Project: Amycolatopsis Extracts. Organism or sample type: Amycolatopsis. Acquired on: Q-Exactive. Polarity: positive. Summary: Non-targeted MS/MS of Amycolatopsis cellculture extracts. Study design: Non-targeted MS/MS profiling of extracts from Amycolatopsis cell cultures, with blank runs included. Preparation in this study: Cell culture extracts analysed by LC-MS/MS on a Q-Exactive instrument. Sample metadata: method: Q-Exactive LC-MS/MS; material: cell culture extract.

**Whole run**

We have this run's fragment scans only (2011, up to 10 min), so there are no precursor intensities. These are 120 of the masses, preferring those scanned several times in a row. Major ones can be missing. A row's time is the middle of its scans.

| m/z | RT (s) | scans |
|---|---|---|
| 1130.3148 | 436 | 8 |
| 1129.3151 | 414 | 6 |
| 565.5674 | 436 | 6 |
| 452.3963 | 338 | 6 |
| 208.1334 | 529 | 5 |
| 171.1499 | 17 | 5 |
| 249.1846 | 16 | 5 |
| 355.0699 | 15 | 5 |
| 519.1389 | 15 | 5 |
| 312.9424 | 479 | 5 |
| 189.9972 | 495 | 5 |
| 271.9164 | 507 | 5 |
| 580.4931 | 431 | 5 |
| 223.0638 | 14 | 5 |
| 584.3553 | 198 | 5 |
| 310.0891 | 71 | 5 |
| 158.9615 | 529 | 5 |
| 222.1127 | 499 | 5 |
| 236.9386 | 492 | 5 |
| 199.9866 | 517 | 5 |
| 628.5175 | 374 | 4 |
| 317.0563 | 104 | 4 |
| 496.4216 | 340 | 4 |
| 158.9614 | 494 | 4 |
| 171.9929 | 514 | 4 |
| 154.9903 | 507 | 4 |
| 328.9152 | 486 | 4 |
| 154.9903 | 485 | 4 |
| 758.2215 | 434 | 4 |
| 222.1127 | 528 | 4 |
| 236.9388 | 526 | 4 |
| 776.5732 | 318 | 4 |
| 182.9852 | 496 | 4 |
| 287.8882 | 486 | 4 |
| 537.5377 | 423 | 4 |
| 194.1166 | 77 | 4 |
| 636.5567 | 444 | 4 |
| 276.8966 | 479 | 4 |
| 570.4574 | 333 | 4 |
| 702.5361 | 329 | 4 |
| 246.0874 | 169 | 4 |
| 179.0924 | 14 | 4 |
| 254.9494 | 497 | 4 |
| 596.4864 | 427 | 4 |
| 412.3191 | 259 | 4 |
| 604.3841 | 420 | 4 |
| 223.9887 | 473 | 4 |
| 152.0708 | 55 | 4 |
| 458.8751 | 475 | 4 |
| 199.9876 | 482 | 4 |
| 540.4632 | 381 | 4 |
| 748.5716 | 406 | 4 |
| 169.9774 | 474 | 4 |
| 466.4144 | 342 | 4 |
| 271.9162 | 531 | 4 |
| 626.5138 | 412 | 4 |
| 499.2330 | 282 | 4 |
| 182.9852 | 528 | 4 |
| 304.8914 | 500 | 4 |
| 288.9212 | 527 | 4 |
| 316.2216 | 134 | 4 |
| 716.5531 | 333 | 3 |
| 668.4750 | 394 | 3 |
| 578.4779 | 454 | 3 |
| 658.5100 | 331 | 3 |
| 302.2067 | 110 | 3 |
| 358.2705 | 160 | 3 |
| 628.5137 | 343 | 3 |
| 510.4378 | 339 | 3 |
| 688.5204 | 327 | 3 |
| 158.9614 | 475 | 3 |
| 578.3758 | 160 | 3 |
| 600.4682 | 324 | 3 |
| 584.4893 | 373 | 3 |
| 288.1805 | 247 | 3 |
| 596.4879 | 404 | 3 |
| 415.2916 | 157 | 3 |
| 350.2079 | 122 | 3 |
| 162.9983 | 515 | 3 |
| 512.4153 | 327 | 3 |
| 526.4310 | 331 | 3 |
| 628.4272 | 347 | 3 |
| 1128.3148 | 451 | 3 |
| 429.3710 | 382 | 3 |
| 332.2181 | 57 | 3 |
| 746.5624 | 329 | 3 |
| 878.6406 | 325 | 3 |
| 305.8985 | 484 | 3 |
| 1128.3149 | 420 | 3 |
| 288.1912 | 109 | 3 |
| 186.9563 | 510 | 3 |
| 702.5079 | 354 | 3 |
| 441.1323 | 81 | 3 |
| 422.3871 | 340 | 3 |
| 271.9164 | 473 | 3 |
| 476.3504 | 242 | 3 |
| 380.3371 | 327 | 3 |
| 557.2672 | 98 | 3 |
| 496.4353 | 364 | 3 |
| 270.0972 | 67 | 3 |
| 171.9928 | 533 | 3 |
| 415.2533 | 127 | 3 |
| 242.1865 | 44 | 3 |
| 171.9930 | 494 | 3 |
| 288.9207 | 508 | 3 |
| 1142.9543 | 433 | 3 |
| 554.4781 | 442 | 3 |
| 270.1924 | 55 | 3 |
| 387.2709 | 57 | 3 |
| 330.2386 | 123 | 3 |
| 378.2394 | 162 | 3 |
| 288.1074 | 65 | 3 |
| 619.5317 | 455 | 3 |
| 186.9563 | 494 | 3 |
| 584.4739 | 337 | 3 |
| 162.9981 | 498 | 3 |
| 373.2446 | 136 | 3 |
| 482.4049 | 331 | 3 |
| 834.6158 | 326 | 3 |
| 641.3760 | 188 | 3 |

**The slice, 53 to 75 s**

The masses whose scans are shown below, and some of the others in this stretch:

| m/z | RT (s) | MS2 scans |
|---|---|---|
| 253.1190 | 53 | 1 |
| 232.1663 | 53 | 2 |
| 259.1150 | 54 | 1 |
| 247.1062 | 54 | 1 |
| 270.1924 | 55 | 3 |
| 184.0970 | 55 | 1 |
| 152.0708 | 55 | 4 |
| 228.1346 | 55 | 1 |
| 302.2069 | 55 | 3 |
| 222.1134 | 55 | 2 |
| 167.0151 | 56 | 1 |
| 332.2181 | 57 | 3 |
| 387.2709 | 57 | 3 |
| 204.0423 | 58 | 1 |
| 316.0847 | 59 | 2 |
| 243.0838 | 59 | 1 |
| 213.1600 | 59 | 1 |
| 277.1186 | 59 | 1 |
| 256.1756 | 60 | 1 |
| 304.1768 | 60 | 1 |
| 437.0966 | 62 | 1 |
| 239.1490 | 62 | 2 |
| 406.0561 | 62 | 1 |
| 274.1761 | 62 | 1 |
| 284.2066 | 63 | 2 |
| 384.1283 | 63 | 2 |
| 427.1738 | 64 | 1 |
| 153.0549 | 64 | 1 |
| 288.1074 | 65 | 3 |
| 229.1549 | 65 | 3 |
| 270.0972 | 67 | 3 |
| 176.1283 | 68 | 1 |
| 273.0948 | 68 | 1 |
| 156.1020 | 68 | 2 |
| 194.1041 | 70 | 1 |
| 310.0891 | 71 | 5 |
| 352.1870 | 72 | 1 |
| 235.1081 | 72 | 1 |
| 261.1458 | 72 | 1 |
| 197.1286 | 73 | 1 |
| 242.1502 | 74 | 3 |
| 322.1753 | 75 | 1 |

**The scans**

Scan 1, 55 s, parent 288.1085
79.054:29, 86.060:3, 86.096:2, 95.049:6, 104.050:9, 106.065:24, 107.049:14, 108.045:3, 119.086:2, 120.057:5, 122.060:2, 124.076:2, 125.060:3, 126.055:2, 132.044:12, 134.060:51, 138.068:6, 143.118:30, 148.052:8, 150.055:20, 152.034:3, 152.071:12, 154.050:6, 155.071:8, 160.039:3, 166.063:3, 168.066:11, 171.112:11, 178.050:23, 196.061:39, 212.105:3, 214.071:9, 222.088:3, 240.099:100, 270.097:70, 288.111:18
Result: C12H18NO7+; most likely C12H17NO7 as [M+H]+. No structure assigned.
Assigned peaks: 288.111 C12H18NO7+ precursor | 270.097 C12H16NO6+ | 214.071 C9H12NO5+ | 196.061 C9H10NO4+ | 178.050 C9H8NO3+ | 168.066 C8H10NO3+ | 155.071 C8H11O3+ | 154.050 C7H8NO3+ | 152.071 C8H10NO2+ | 150.055 C8H8NO2+ | 134.060 C8H8NO+ | 132.044 C8H6NO+ | 107.049 C7H7O+ | 106.065 C7H8N+ | 104.050 C7H6N+ | 95.049 C6H7O+ | 79.054 C6H7+

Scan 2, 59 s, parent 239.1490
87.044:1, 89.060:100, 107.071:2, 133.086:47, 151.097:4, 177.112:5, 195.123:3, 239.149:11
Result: Composition C10H23O6+; not identified further. Class: Organooxygen compounds. May be an in-source fragment.
Assigned peaks: 239.149 C10H23O6+ precursor | 177.112 C8H17O4+ | 133.086 C6H13O3+ | 89.060 C4H9O2+

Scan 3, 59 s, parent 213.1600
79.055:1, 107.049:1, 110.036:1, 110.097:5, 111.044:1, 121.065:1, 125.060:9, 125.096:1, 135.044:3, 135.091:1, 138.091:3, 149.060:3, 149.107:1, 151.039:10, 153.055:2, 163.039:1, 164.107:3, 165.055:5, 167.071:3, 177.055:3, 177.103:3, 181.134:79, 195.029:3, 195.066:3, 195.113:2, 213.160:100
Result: C11H21N2O2+; most likely C11H20N2O2 as [M+H]+. No structure assigned.
Assigned peaks: 213.160 C11H21N2O2+ precursor | 181.134 C10H17N2O+ | 164.107 C10H14NO+ | 125.060 C7H9O2+ | 110.097 C7H12N+

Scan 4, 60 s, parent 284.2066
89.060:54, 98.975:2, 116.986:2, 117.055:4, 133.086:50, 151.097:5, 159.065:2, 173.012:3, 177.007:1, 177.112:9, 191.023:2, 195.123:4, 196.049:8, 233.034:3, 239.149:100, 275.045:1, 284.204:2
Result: Tentatively 3,6,9,12,15-Pentaoxaheptadecan-1-ol, CCOCCOCCOCCOCCOCCO (C12H26O6, [M+NH4]+). Class: Organooxygen compounds.
Assigned peaks: 284.204 C12H30NO6+ precursor | 239.149 C10H23O6+ | 195.123 C8H19O5+ | 151.097 C6H15O4+ | 133.086 C6H13O3+ | 117.055 C5H9O3+ | 89.060 C4H9O2+
Candidates for C12H26O6 [M+NH4]+, with the chance of each: 3,6,9,12,15-Pentaoxaheptadecan-1-ol, CCOCCOCCOCCOCCOCCO 0.54 | other 0.46

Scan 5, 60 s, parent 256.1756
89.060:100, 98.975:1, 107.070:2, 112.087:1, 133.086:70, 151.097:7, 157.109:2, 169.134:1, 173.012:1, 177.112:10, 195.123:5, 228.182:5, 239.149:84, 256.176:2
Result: Best structure, with high confidence: pentaethylene glycol, OCCOCCOCCOCCOCCO (C10H22O6, [M+NH4]+). Class: Organooxygen compounds.
Assigned peaks: 256.176 C10H26NO6+ precursor | 239.149 C10H23O6+ | 195.123 C8H19O5+ | 177.112 C8H17O4+ | 151.097 C6H15O4+ | 133.086 C6H13O3+ | 89.060 C4H9O2+
Candidates for C10H22O6 [M+NH4]+, with the chance of each: pentaethylene glycol, OCCOCCOCCOCCOCCO 0.91 | other 0.09

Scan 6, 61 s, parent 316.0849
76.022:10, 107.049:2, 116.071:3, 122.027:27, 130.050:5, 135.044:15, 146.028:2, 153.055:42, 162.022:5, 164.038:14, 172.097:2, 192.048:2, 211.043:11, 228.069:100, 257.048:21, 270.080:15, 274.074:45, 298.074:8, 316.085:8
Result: C13H18NO6S+; most likely C13H17NO6S as [M+H]+. No structure assigned. Class: Carboxylic acids and derivatives.
Assigned peaks: 316.085 C13H18NO6S+ precursor | 298.074 C13H16NO5S+ | 274.074 C11H16NO5S+ | 270.080 C12H16NO4S+ | 257.048 C11H13O5S+ | 228.069 C10H14NO3S+ | 211.043 C10H11O3S+ | 164.038 C5H10NO3S+ | 162.022 C5H8NO3S+ | 153.055 C8H9O3+ | 135.044 C8H7O2+ | 130.050 C5H8NO3+ | 122.027 C3H8NO2S+ | 76.022 C2H6NS+

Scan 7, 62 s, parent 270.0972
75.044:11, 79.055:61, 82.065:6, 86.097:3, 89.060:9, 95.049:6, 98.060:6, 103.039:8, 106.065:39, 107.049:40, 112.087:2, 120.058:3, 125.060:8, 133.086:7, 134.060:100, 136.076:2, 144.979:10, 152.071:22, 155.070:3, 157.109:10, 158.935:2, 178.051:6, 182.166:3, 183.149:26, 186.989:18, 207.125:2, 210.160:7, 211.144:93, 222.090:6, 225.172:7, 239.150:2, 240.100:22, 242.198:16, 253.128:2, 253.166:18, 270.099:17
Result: Comes out with scan 1, and together they fit one molecule, C12H17NO7, as [M+H]+ there and [M+H-H2O]+ here. That would make the ion C12H16NO6+.
Assigned peaks: 270.099 C12H16NO6+ precursor | 178.051 C9H8NO3+ | 152.071 C8H10NO2+ | 134.060 C8H8NO+ | 133.086 C6H13O3+ | 125.060 C7H9O2+ | 107.049 C7H7O+ | 106.065 C7H8N+ | 103.039 C4H7O3+ | 98.060 C5H8NO+ | 95.049 C6H7O+ | 89.060 C4H9O2+ | 82.065 C5H8N+ | 79.055 C6H7+ | 75.044 C3H7O2+

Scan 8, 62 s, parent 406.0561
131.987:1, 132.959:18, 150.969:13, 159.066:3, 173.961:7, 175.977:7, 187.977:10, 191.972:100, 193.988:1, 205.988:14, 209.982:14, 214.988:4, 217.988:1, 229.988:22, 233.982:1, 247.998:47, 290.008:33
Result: Reads as inorganic or metal-containing ion.

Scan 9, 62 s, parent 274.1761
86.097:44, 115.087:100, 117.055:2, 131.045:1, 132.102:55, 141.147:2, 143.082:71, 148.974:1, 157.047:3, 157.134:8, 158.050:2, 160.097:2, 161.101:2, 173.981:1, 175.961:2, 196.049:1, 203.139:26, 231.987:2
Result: C12H24N3O4+; most likely C12H23N3O4 as [M+H]+. No structure assigned.
Assigned peaks: 203.139 C9H19N2O3+ | 157.134 C8H17N2O+ | 143.082 C6H11N2O2+ | 132.102 C6H14NO2+ | 115.087 C5H11N2O+ | 86.097 C5H12N+
Candidates for C12H23N3O4 [M+H]+, with the chance of each: Ala-Ala-Leu, CC(C)CC(NC(=O)C(C)NC(=O)C(C)N)C(=O)O 0.19 | Ala-Ala-Ile, CCC(C)C(NC(=O)C(C)NC(=O)C(C)N)C(=O)O 0.14 | other 0.67

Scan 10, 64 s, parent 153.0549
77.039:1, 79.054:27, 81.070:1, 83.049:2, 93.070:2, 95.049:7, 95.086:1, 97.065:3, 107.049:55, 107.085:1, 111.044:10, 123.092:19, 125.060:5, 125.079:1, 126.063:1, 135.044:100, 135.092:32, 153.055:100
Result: Composition C8H9O3+; not identified further.
Assigned peaks: 153.055 C8H9O3+ precursor | 135.044 C8H7O2+ | 125.060 C7H9O2+ | 111.044 C6H7O2+ | 107.049 C7H7O+ | 95.049 C6H7O+ | 79.054 C6H7+

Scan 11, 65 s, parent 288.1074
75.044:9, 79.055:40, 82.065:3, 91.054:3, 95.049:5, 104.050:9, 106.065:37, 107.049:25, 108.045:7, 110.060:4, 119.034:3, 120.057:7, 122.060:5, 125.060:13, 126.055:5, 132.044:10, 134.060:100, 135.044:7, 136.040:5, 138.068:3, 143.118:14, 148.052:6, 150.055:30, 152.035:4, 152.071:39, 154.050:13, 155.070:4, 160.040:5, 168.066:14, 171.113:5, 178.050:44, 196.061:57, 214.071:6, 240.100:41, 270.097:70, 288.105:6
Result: C12H18NO7+; most likely C12H17NO7 as [M+H]+. No structure assigned.
Assigned peaks: 288.105 C12H18NO7+ precursor | 270.097 C12H16NO6+ | 214.071 C9H12NO5+ | 196.061 C9H10NO4+ | 178.050 C9H8NO3+ | 168.066 C8H10NO3+ | 160.040 C9H6NO2+ | 155.070 C8H11O3+ | 154.050 C7H8NO3+ | 152.071 C8H10NO2+ | 152.035 C7H6NO3+ | 150.055 C8H8NO2+ | 136.040 C7H6NO2+ | 135.044 C8H7O2+ | 134.060 C8H8NO+ | 132.044 C8H6NO+ | 126.055 C6H8NO2+ | 125.060 C7H9O2+ | 122.060 C7H8NO+ | 108.045 C6H6NO+ | 107.049 C7H7O+ | 106.065 C7H8N+ | 104.050 C7H6N+ | 95.049 C6H7O+ | 79.055 C6H7+ | 75.044 C3H7O2+

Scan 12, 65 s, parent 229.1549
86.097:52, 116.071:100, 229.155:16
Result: C11H21N2O3+; most likely C11H20N2O3 as [M+H]+. No structure assigned. Class: Carboxylic acids and derivatives.
Assigned peaks: 229.155 C11H21N2O3+ precursor | 116.071 C5H10NO2+ | 86.097 C5H12N+
Candidates for C11H20N2O3 [M+H]+, with the chance of each: H-Ile-Pro-OH, CCC(C)C(N)C(=O)N1CCCC1C(=O)O 0.29 | Leucylproline, CC(C)CC(N)C(=O)N1CCCC1C(=O)O 0.17 | other 0.54

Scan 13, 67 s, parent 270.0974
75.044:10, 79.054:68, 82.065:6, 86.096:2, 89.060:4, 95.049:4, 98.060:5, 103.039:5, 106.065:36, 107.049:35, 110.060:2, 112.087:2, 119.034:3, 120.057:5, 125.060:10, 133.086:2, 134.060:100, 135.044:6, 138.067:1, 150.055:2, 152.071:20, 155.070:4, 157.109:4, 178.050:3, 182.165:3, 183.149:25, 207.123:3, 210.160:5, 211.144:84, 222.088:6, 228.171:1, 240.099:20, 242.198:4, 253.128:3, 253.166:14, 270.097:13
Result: This mass peaks at the same time as that of scan 1, and together they fit one molecule, C12H17NO7, as [M+H]+ there and [M+H-H2O]+ here. So this ion is probably C12H16NO6+.
Assigned peaks: 270.097 C12H16NO6+ precursor | 155.070 C8H11O3+ | 152.071 C8H10NO2+ | 135.044 C8H7O2+ | 134.060 C8H8NO+ | 125.060 C7H9O2+ | 107.049 C7H7O+ | 106.065 C7H8N+ | 103.039 C4H7O3+ | 98.060 C5H8NO+ | 95.049 C6H7O+ | 82.065 C5H8N+ | 79.054 C6H7+ | 75.044 C3H7O2+

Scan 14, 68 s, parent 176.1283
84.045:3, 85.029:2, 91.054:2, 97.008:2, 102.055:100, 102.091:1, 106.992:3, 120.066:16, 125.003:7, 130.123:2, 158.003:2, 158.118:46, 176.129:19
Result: C8H18NO3+; most likely C8H17NO3 as [M+H]+. No structure assigned.
Assigned peaks: 176.129 C8H18NO3+ precursor | 158.118 C8H16NO2+ | 120.066 C4H10NO3+ | 102.055 C4H8NO2+
Candidates for C8H17NO3 [M+H]+, with the chance of each: 2-(butan-2-ylamino)-3-hydroxybutanoic acid, CCC(C)NC(C(=O)O)C(C)O 0.15 | butyl 2-amino-3-hydroxybutanoate, CCCCOC(=O)C(N)C(C)O 0.04 | other 0.81

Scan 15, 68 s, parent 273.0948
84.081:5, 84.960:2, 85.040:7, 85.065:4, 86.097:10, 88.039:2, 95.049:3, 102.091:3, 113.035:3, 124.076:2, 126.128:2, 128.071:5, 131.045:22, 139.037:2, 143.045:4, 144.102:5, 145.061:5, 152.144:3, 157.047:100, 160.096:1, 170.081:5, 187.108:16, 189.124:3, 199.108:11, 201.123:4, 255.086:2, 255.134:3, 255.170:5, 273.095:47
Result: By mass alone: 145.061 C5H9N2O3+, 86.097 C5H12N+, 85.040 C3H5N2O+. Ranked ion formulas (unconfirmed): C8H13N6O5+, score 0.44.

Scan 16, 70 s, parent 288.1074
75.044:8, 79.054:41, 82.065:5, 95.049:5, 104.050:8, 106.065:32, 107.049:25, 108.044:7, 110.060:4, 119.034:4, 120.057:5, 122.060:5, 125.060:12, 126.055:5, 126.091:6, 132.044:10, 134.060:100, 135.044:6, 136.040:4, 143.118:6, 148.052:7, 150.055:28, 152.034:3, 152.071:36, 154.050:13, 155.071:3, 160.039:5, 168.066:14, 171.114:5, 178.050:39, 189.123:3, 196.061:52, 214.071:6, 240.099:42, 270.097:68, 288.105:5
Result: C12H18NO7+; most likely C12H17NO7 as [M+H]+. No structure assigned.
Assigned peaks: 288.105 C12H18NO7+ precursor | 270.097 C12H16NO6+ | 214.071 C9H12NO5+ | 196.061 C9H10NO4+ | 178.050 C9H8NO3+ | 168.066 C8H10NO3+ | 160.039 C9H6NO2+ | 154.050 C7H8NO3+ | 152.071 C8H10NO2+ | 150.055 C8H8NO2+ | 136.040 C7H6NO2+ | 135.044 C8H7O2+ | 134.060 C8H8NO+ | 132.044 C8H6NO+ | 126.091 C7H12NO+ | 126.055 C6H8NO2+ | 125.060 C7H9O2+ | 122.060 C7H8NO+ | 108.044 C6H6NO+ | 107.049 C7H7O+ | 106.065 C7H8N+ | 104.050 C7H6N+ | 95.049 C6H7O+ | 82.065 C5H8N+ | 79.054 C6H7+ | 75.044 C3H7O2+

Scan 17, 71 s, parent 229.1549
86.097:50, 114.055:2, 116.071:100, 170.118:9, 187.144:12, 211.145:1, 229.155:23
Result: C11H21N2O3+; most likely C11H20N2O3 as [M+H]+. No structure assigned.
Assigned peaks: 229.155 C11H21N2O3+ precursor | 187.144 C9H19N2O2+ | 170.118 C9H16NO2+ | 116.071 C5H10NO2+ | 86.097 C5H12N+
Candidates for C11H20N2O3 [M+H]+, with the chance of each: Leucylproline, CC(C)CC(N)C(=O)N1CCCC1C(=O)O 0.28 | H-Ile-Pro-OH, CCC(C)C(N)C(=O)N1CCCC1C(=O)O 0.22 | other 0.50

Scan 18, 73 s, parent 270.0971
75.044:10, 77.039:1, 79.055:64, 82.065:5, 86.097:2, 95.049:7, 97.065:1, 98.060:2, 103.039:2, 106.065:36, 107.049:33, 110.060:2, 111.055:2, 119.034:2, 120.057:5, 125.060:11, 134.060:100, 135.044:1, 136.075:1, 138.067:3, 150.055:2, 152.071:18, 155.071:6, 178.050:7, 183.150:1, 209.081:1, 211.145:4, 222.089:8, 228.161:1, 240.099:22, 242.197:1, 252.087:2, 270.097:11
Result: This mass peaks at the same time as that of scan 1, and together they fit one molecule, C12H17NO7, as [M+H]+ there and [M+H-H2O]+ here. So this ion is probably C12H16NO6+.
Assigned peaks: 270.097 C12H16NO6+ precursor | 178.050 C9H8NO3+ | 155.071 C8H11O3+ | 152.071 C8H10NO2+ | 134.060 C8H8NO+ | 125.060 C7H9O2+ | 107.049 C7H7O+ | 106.065 C7H8N+ | 95.049 C6H7O+ | 82.065 C5H8N+ | 79.055 C6H7+ | 75.044 C3H7O2+

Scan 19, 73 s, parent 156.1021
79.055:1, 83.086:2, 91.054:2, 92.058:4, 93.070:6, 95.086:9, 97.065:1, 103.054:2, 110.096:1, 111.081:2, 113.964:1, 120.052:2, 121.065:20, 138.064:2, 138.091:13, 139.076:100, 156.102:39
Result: Composition C8H14NO2+; not identified further.
Assigned peaks: 156.102 C8H14NO2+ precursor | 139.076 C8H11O2+ | 138.091 C8H12NO+ | 121.065 C8H9O+ | 95.086 C7H11+ | 93.070 C7H9+

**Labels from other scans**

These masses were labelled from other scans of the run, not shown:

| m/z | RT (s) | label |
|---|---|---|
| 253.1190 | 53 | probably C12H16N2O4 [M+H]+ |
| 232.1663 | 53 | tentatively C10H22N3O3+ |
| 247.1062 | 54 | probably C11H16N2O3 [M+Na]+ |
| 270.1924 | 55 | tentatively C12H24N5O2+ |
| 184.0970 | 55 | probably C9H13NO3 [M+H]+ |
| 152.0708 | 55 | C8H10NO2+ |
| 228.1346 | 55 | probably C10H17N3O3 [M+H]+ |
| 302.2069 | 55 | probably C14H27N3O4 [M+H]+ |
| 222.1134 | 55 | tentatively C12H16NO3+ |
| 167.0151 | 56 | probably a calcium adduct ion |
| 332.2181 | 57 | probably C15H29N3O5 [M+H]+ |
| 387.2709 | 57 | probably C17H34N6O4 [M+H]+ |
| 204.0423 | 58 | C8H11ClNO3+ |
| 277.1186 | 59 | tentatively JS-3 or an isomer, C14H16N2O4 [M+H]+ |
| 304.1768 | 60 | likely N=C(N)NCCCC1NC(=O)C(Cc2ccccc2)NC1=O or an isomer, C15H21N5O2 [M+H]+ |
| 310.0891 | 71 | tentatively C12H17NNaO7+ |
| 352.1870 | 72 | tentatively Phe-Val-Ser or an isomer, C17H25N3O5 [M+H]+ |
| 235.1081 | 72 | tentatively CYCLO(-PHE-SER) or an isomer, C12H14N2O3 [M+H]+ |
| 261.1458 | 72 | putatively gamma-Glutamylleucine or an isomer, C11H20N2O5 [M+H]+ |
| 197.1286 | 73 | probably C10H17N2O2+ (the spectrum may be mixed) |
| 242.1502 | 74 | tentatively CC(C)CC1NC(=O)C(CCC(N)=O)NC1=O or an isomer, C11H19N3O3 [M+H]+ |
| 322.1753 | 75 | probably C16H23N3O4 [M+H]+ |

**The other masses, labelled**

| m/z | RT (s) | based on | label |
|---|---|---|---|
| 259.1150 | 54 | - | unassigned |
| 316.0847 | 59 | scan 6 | probably C13H17NO6S [M+H]+ |
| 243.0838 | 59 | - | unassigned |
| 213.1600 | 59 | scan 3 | probably C11H20N2O2 [M+H]+ |
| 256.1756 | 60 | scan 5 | pentaethylene glycol, C10H22O6 [M+NH4]+, usually a lab contaminant |
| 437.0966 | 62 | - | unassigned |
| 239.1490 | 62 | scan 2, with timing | probably [M+H]+ of the molecule that gives 256.1756 (pentaethylene glycol), usually a lab contaminant |
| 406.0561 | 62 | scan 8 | probably an inorganic or metal-containing ion |
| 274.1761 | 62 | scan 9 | probably C12H23N3O4 [M+H]+ |
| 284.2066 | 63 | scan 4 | tentatively 3,6,9,12,15-Pentaoxaheptadecan-1-ol, C12H26O6 [M+NH4]+, usually a lab contaminant |
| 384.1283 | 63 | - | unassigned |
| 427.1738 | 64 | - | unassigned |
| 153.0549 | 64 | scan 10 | C8H9O3+ |
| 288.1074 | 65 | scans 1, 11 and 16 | probably C12H17NO7 [M+H]+ |
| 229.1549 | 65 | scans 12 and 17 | probably C11H20N2O3 [M+H]+ |
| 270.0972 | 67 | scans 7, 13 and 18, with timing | probably [M+H-H2O]+ of the molecule that gives 288.1074 (C12H17NO7) |
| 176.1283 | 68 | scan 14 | probably C8H17NO3 [M+H]+ |
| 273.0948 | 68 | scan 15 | unassigned |
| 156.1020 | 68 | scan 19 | C8H14NO2+ |
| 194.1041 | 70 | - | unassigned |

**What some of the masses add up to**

- At 60 s, 2 masses probably come from one molecule, pentaethylene glycol (C10H22O6), usually a lab contaminant: 256.1756 [M+NH4]+ and 239.1490 [M+H]+.
- At 65 s, 2 masses probably come from one molecule, C12H17NO7: 288.1074 [M+H]+ and 270.0972 [M+H-H2O]+.